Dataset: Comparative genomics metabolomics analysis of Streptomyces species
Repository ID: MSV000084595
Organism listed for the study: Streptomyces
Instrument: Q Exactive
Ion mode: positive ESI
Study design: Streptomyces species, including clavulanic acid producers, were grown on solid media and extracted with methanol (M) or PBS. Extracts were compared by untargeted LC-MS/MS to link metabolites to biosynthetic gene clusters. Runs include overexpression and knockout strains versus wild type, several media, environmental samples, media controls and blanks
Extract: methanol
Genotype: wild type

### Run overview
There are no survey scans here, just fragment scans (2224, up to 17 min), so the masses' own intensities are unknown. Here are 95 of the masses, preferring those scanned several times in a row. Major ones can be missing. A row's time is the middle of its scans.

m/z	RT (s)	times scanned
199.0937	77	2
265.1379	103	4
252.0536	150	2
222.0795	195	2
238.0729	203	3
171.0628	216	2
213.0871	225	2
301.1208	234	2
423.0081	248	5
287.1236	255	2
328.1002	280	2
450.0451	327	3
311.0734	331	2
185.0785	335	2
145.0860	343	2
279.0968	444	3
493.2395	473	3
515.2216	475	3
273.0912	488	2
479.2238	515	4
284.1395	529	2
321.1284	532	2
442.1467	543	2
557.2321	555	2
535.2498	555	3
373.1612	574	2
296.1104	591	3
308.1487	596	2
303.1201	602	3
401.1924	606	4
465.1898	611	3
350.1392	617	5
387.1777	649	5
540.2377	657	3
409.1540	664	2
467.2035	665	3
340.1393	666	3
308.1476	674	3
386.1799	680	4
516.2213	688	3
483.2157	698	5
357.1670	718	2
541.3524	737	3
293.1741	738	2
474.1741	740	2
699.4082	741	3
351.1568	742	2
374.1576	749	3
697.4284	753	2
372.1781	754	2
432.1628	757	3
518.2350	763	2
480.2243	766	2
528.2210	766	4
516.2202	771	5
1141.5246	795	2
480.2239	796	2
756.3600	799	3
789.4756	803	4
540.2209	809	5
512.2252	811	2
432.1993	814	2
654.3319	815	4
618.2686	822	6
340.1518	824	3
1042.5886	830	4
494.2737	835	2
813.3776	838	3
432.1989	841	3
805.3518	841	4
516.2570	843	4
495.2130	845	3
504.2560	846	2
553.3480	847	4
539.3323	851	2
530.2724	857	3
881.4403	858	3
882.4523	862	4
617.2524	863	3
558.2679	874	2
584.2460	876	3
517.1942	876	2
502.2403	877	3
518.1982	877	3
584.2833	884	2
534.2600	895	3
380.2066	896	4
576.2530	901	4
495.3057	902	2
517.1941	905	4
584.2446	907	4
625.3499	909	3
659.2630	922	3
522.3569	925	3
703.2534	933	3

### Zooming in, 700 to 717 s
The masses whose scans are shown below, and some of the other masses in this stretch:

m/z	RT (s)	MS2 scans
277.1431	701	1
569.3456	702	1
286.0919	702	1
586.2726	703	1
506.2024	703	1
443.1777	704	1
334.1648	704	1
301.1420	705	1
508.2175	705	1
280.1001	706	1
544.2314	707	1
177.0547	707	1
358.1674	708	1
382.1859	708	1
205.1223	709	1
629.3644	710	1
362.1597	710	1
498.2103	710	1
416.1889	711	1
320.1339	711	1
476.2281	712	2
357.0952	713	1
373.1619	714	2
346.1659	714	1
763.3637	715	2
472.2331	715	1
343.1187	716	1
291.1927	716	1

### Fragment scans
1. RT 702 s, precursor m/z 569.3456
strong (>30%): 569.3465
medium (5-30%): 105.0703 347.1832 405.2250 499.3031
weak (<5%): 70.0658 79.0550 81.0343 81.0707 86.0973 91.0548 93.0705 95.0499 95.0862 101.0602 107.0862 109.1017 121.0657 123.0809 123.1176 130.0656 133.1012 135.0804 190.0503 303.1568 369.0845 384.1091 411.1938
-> Best ion formula, uncertain: C32H50NaO7+. (p = 0.60).
Peak formulas, by exact mass:
  569.3465 C32H50NaO7+ (precursor)
  499.3031 C28H44NaO6+ (loss of C4H6O)
  405.2250 C21H34NaO6+
  347.1832 C18H28NaO5+
  303.1568 C16H24NaO4+
  135.0804 C9H11O+
  133.1012 C10H13+
  123.1176 C9H15+
  123.0809 C8H11O+
  121.0657 C8H9O+
  109.1017 C8H13+
  107.0862 C8H11+
  105.0703 C8H9+
  101.0602 C5H9O2+
  95.0862 C7H11+
  95.0499 C6H7O+
  93.0705 C7H9+
  91.0548 C7H7+
  81.0707 C6H9+
  81.0343 C5H5O+
  79.0550 C6H7+

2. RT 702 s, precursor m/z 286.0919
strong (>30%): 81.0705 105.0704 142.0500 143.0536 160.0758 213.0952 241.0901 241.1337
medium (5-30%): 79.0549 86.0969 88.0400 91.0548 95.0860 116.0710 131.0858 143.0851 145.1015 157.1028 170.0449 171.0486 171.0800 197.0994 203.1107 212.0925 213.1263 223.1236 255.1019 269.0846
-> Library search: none. Formula: undetermined. Neutral losses: C2H2O3 to 212.0925. Small ions: 142.0500 C6H8NO3+, 116.0710 C5H10NO2+, 105.0704 C8H9+, 95.0860 C7H11+, 91.0548 C7H7+, 88.0400 C3H6NO2+, 86.0969 C5H12N+, 81.0705 C6H9+, 79.0549 C6H7+. Possible markers: 91.0548 (benzyl or tropylium).

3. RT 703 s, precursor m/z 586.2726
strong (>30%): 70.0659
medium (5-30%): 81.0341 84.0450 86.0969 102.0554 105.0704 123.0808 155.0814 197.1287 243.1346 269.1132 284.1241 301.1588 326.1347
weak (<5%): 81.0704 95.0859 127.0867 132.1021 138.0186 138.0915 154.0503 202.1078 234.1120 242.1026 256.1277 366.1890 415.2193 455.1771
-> Ion C25H40N5O11+, likely [M+H]+ of C25H39N5O11; structure open. (p = 0.94). Likely class: Carboxylic acids and derivatives.
Peak formulas, by exact mass:
  455.1771 C19H27N4O9+
  326.1347 C14H20N3O6+
  301.1588 C22H21O+
  284.1241 C12H18N3O5+
  269.1132 C12H17N2O5+
  243.1346 C11H19N2O4+
  197.1287 C10H17N2O2+
  155.0814 C7H11N2O2+
  123.0808 C8H11O+
  105.0704 C8H9+
  102.0554 C4H8NO2+
  95.0859 C7H11+
  86.0969 C5H12N+
  84.0450 C4H6NO+
  81.0341 C5H5O+
  70.0659 C4H8N+

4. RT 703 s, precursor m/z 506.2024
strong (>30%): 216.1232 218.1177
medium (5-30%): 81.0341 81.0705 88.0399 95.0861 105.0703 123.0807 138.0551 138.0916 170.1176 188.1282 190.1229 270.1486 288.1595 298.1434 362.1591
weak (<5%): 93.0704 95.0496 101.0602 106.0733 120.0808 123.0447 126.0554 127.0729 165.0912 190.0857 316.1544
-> Best ion formula, uncertain: C25H32NO10+. (p = 0.66).
Peak formulas, by exact mass:
  298.1434 C18H20NO3+
  288.1595 C17H22NO3+
  270.1486 C17H20NO2+
  218.1177 C13H16NO2+
  216.1232 C10H18NO4+
  190.1229 C12H16NO+
  188.1282 C9H18NO3+
  170.1176 C9H16NO2+
  165.0912 C10H13O2+
  138.0916 C8H12NO+
  138.0551 C7H8NO2+
  126.0554 C6H8NO2+
  123.0807 C8H11O+
  105.0703 C8H9+
  95.0861 C7H11+
  95.0496 C6H7O+
  88.0399 C3H6NO2+
  81.0705 C6H9+
  81.0341 C5H5O+

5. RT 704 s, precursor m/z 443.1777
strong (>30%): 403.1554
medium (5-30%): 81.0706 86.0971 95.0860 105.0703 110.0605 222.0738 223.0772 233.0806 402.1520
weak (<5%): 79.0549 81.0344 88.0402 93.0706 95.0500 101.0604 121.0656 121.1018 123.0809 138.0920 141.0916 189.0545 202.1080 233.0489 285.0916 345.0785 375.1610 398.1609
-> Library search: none. Formula: undetermined. Small ions: 110.0605 C6H8NO+, 105.0703 C8H9+, 95.0860 C7H11+, 86.0971 C5H12N+, 81.0706 C6H9+.

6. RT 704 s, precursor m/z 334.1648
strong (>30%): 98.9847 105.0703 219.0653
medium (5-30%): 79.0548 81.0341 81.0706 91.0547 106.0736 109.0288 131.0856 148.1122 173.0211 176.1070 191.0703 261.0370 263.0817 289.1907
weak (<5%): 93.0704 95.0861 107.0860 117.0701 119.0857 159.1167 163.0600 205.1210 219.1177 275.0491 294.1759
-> Best ion formula, uncertain: C18H24NO5+. (p = 0.84).
Peak formulas, by exact mass:
  219.1177 C17H15+
  219.0653 C12H11O4+
  191.0703 C11H11O3+
  176.1070 C11H14NO+
  159.1167 C12H15+
  148.1122 C10H14N+
  131.0856 C10H11+
  119.0857 C9H11+
  109.0288 C6H5O2+
  105.0703 C8H9+
  91.0547 C7H7+
  81.0706 C6H9+
  81.0341 C5H5O+
  79.0548 C6H7+

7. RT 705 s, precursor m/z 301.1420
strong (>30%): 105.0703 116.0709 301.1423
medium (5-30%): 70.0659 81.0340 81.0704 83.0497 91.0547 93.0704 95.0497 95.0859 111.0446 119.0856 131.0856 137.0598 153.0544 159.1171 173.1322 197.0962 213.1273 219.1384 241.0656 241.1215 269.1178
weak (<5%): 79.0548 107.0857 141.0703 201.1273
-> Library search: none. Formula: undetermined. Small ions: 159.1171 C12H15+, 141.0703 C11H9+, 131.0856 C10H11+, 119.0856 C9H11+, 116.0709 C5H10NO2+, 111.0446 C6H7O2+, 107.0857 C8H11+, 105.0703 C8H9+, 95.0859 C7H11+, 95.0497 C6H7O+, 93.0704 C7H9+, 91.0547 C7H7+, 83.0497 C5H7O+, 81.0704 C6H9+, 81.0340 C5H5O+, 79.0548 C6H7+.

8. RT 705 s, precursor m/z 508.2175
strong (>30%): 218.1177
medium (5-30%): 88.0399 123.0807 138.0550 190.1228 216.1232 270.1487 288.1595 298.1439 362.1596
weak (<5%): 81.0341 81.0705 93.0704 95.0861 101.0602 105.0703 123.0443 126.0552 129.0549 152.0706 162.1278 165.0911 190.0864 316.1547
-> Best ion formula, uncertain: C25H34NO10+. (p = 0.79).
Peak formulas, by exact mass:
  362.1596 C19H24NO6+
  298.1439 C18H20NO3+
  288.1595 C17H22NO3+
  270.1487 C17H20NO2+
  218.1177 C13H16NO2+
  216.1232 C10H18NO4+
  190.1228 C12H16NO+
  138.0550 C7H8NO2+
  123.0807 C8H11O+
  95.0861 C7H11+
  88.0399 C3H6NO2+

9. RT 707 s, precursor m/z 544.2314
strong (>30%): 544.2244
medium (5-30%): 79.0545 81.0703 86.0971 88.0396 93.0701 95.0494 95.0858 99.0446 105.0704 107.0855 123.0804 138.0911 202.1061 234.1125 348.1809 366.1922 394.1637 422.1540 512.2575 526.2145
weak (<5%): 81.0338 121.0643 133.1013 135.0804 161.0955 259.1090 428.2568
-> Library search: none. Formula candidates: C30H35NNaO7+, score 0.08. Small ions: 135.0804 C9H11O+, 133.1013 C10H13+, 123.0804 C8H11O+, 107.0855 C8H11+, 105.0704 C8H9+, 99.0446 C5H7O2+, 95.0858 C7H11+, 95.0494 C6H7O+, 93.0701 C7H9+, 88.0396 C3H6NO2+, 86.0971 C5H12N+, 81.0703 C6H9+, 81.0338 C5H5O+, 79.0545 C6H7+. Possible markers: 86.0971 (leucine or isoleucine immonium).

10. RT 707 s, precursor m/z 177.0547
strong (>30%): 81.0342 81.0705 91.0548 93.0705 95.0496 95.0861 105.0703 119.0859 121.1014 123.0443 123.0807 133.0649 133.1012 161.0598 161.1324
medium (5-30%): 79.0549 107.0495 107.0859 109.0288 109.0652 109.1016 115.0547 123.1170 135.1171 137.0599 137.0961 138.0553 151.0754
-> Composition C10H9O3+; not identified further.

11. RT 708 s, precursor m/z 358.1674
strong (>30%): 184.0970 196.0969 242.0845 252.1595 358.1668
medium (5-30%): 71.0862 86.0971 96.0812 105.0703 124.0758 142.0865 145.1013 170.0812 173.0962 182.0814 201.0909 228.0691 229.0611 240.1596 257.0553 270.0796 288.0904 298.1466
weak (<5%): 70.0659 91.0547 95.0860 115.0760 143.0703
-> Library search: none. Formula: undetermined. Neutral losses: C2H4O2 to 298.1466. Small ions: 170.0812 C8H12NO3+, 145.1013 C11H13+, 142.0865 C7H12NO2+, 124.0758 C7H10NO+, 105.0703 C8H9+, 96.0812 C6H10N+, 86.0971 C5H12N+, 71.0862 C5H11+.

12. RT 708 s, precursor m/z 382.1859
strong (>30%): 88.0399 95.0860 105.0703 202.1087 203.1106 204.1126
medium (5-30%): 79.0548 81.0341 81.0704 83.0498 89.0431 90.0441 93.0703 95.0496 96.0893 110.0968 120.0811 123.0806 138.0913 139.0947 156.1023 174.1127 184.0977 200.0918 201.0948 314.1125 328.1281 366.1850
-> Best ion formula, uncertain: C19H28NO7+. (p = 0.84).
Peak formulas, by exact mass:
  202.1087 C9H16NO4+
  200.0918 C9H14NO4+
  184.0977 C9H14NO3+
  174.1127 C8H16NO3+
  156.1023 C8H14NO2+
  138.0913 C8H12NO+
  123.0806 C8H11O+
  120.0811 C8H10N+
  110.0968 C7H12N+
  105.0703 C8H9+
  95.0860 C7H11+
  95.0496 C6H7O+
  93.0703 C7H9+
  88.0399 C3H6NO2+
  83.0498 C5H7O+
  81.0704 C6H9+
  81.0341 C5H5O+
  79.0548 C6H7+

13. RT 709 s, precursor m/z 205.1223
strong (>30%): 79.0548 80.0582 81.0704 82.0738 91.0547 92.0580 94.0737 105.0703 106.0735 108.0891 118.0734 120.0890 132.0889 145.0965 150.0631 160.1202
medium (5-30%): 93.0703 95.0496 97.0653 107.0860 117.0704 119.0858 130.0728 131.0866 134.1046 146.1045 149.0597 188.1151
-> Best ion formula, uncertain: C13H17O2+. Some main peaks are unassigned, so the spectrum may be mixed.

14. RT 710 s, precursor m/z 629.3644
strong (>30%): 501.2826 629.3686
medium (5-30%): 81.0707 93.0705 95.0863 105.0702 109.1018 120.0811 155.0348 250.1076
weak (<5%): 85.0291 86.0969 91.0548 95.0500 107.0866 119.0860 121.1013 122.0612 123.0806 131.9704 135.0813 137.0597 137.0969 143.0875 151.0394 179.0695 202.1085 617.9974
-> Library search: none. Formula: undetermined. Small ions: 137.0969 C9H13O+, 123.0806 C8H11O+, 121.1013 C9H13+, 120.0811 C8H10N+, 119.0860 C9H11+, 109.1018 C8H13+, 105.0702 C8H9+, 95.0863 C7H11+, 93.0705 C7H9+, 91.0548 C7H7+, 86.0969 C5H12N+, 85.0291 C4H5O2+.

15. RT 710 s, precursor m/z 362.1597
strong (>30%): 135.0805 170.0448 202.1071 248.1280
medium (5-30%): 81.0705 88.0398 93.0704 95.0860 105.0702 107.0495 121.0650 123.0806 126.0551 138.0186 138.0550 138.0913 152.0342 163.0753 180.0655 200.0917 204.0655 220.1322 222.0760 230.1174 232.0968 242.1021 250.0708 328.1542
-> Ion C19H24NO6+, likely [M+H]+ of C19H23NO6; structure open. (p = 0.88).
Peak formulas, by exact mass:
  250.0708 C12H12NO5+
  248.1280 C14H18NO3+
  242.1021 C11H16NO5+
  232.0968 C13H14NO3+
  230.1174 C14H16NO2+
  222.0760 C11H12NO4+
  204.0655 C11H10NO3+
  202.1071 C9H16NO4+
  200.0917 C9H14NO4+
  180.0655 C9H10NO3+
  170.0448 C7H8NO4+
  163.0753 C10H11O2+
  152.0342 C7H6NO3+
  138.0913 C8H12NO+
  138.0550 C7H8NO2+
  138.0186 C6H4NO3+
  135.0805 C9H11O+
  126.0551 C6H8NO2+
  123.0806 C8H11O+
  121.0650 C8H9O+
  107.0495 C7H7O+
  105.0702 C8H9+
  95.0860 C7H11+
  93.0704 C7H9+
  88.0398 C3H6NO2+
  81.0705 C6H9+

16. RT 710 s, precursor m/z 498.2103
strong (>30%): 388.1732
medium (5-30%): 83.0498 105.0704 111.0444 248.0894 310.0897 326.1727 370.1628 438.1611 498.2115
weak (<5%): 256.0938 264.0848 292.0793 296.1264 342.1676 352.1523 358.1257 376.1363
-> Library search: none. Formula candidates: C20H37NO11P+, score 0.36; C25H33NNaO8+, score 0.09. Small ions: 111.0444 C6H7O2+, 105.0704 C8H9+, 83.0498 C5H7O+.

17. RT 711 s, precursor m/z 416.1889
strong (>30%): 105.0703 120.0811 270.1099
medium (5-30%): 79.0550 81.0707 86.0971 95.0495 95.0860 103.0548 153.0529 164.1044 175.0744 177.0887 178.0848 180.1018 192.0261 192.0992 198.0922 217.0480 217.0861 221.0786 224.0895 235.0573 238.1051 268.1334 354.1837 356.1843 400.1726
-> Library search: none. Formula candidates: C17H31NNaO9+, score 0.18. Small ions: 120.0811 C8H10N+, 105.0703 C8H9+, 103.0548 C8H7+, 95.0860 C7H11+, 95.0495 C6H7O+, 86.0971 C5H12N+, 79.0550 C6H7+. Possible markers: 120.0811 (phenylalanine immonium).

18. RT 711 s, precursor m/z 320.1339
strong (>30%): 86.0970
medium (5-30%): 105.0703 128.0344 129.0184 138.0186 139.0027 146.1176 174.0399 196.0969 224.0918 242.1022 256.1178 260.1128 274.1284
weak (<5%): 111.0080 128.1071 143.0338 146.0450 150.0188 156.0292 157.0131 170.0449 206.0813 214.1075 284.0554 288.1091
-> Composition C13H22NO8+; not identified further. (p = 1.00). Likely class: Carboxylic acids and derivatives.
Peak formulas, by exact mass:
  274.1284 C12H20NO6+ (loss of CH2O2)
  260.1128 C11H18NO6+ (loss of C2H4O2)
  256.1178 C12H18NO5+ (loss of CH2O2 + H2O)
  242.1022 C11H16NO5+ (loss of C2H6O3)
  224.0918 C11H14NO4+
  214.1075 C10H16NO4+
  206.0813 C11H12NO3+
  196.0969 C10H14NO3+
  174.0399 C6H8NO5+
  170.0449 C7H8NO4+
  157.0131 C6H5O5+
  146.1176 C7H16NO2+
  138.0186 C6H4NO3+
  129.0184 C5H5O4+
  128.0344 C5H6NO3+
  111.0080 C5H3O3+
  105.0703 C8H9+
  86.0970 C5H12N+

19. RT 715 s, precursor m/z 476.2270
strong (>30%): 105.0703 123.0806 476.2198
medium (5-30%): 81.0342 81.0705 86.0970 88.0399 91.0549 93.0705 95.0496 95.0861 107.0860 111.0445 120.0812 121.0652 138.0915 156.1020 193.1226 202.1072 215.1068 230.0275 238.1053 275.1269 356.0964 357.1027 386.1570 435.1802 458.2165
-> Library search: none. Formula candidates: C23H35NNaO8+, score 0.13. Neutral losses: H2O to 458.2165. Small ions: 156.1020 C8H14NO2+, 138.0915 C8H12NO+, 123.0806 C8H11O+, 121.0652 C8H9O+, 120.0812 C8H10N+, 111.0445 C6H7O2+, 107.0860 C8H11+, 105.0703 C8H9+, 95.0861 C7H11+, 95.0496 C6H7O+, 93.0705 C7H9+, 91.0549 C7H7+, 88.0399 C3H6NO2+, 86.0970 C5H12N+, 81.0705 C6H9+, 81.0342 C5H5O+. Possible markers: 120.0812 (phenylalanine immonium), 91.0549 (benzyl or tropylium).

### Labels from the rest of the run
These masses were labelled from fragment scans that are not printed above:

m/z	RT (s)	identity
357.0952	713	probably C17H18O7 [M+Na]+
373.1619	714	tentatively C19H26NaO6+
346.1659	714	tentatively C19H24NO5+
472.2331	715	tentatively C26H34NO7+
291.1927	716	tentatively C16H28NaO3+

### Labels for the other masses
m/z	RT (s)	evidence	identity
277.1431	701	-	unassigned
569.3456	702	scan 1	tentatively C32H50NaO7+
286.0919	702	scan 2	unassigned
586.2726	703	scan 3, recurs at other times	probably C25H39N5O11 [M+H]+ (perhaps background, or a peak's tail)
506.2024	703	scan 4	tentatively C25H32NO10+
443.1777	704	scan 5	unassigned
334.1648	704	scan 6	tentatively C18H24NO5+
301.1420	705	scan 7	unassigned
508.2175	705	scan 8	tentatively C25H34NO10+
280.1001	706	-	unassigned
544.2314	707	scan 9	unassigned
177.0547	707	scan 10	probably C10H9O3+
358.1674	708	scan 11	unassigned
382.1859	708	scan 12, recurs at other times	tentatively C19H28NO7+ (perhaps background, or a peak's tail)
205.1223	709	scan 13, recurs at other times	tentatively C13H17O2+ (the spectrum may be mixed) (perhaps background, or a peak's tail)
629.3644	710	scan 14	unassigned
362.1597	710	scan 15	probably C19H23NO6 [M+H]+
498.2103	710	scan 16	unassigned
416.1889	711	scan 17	unassigned
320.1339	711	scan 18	C13H22NO8+
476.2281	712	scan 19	unassigned
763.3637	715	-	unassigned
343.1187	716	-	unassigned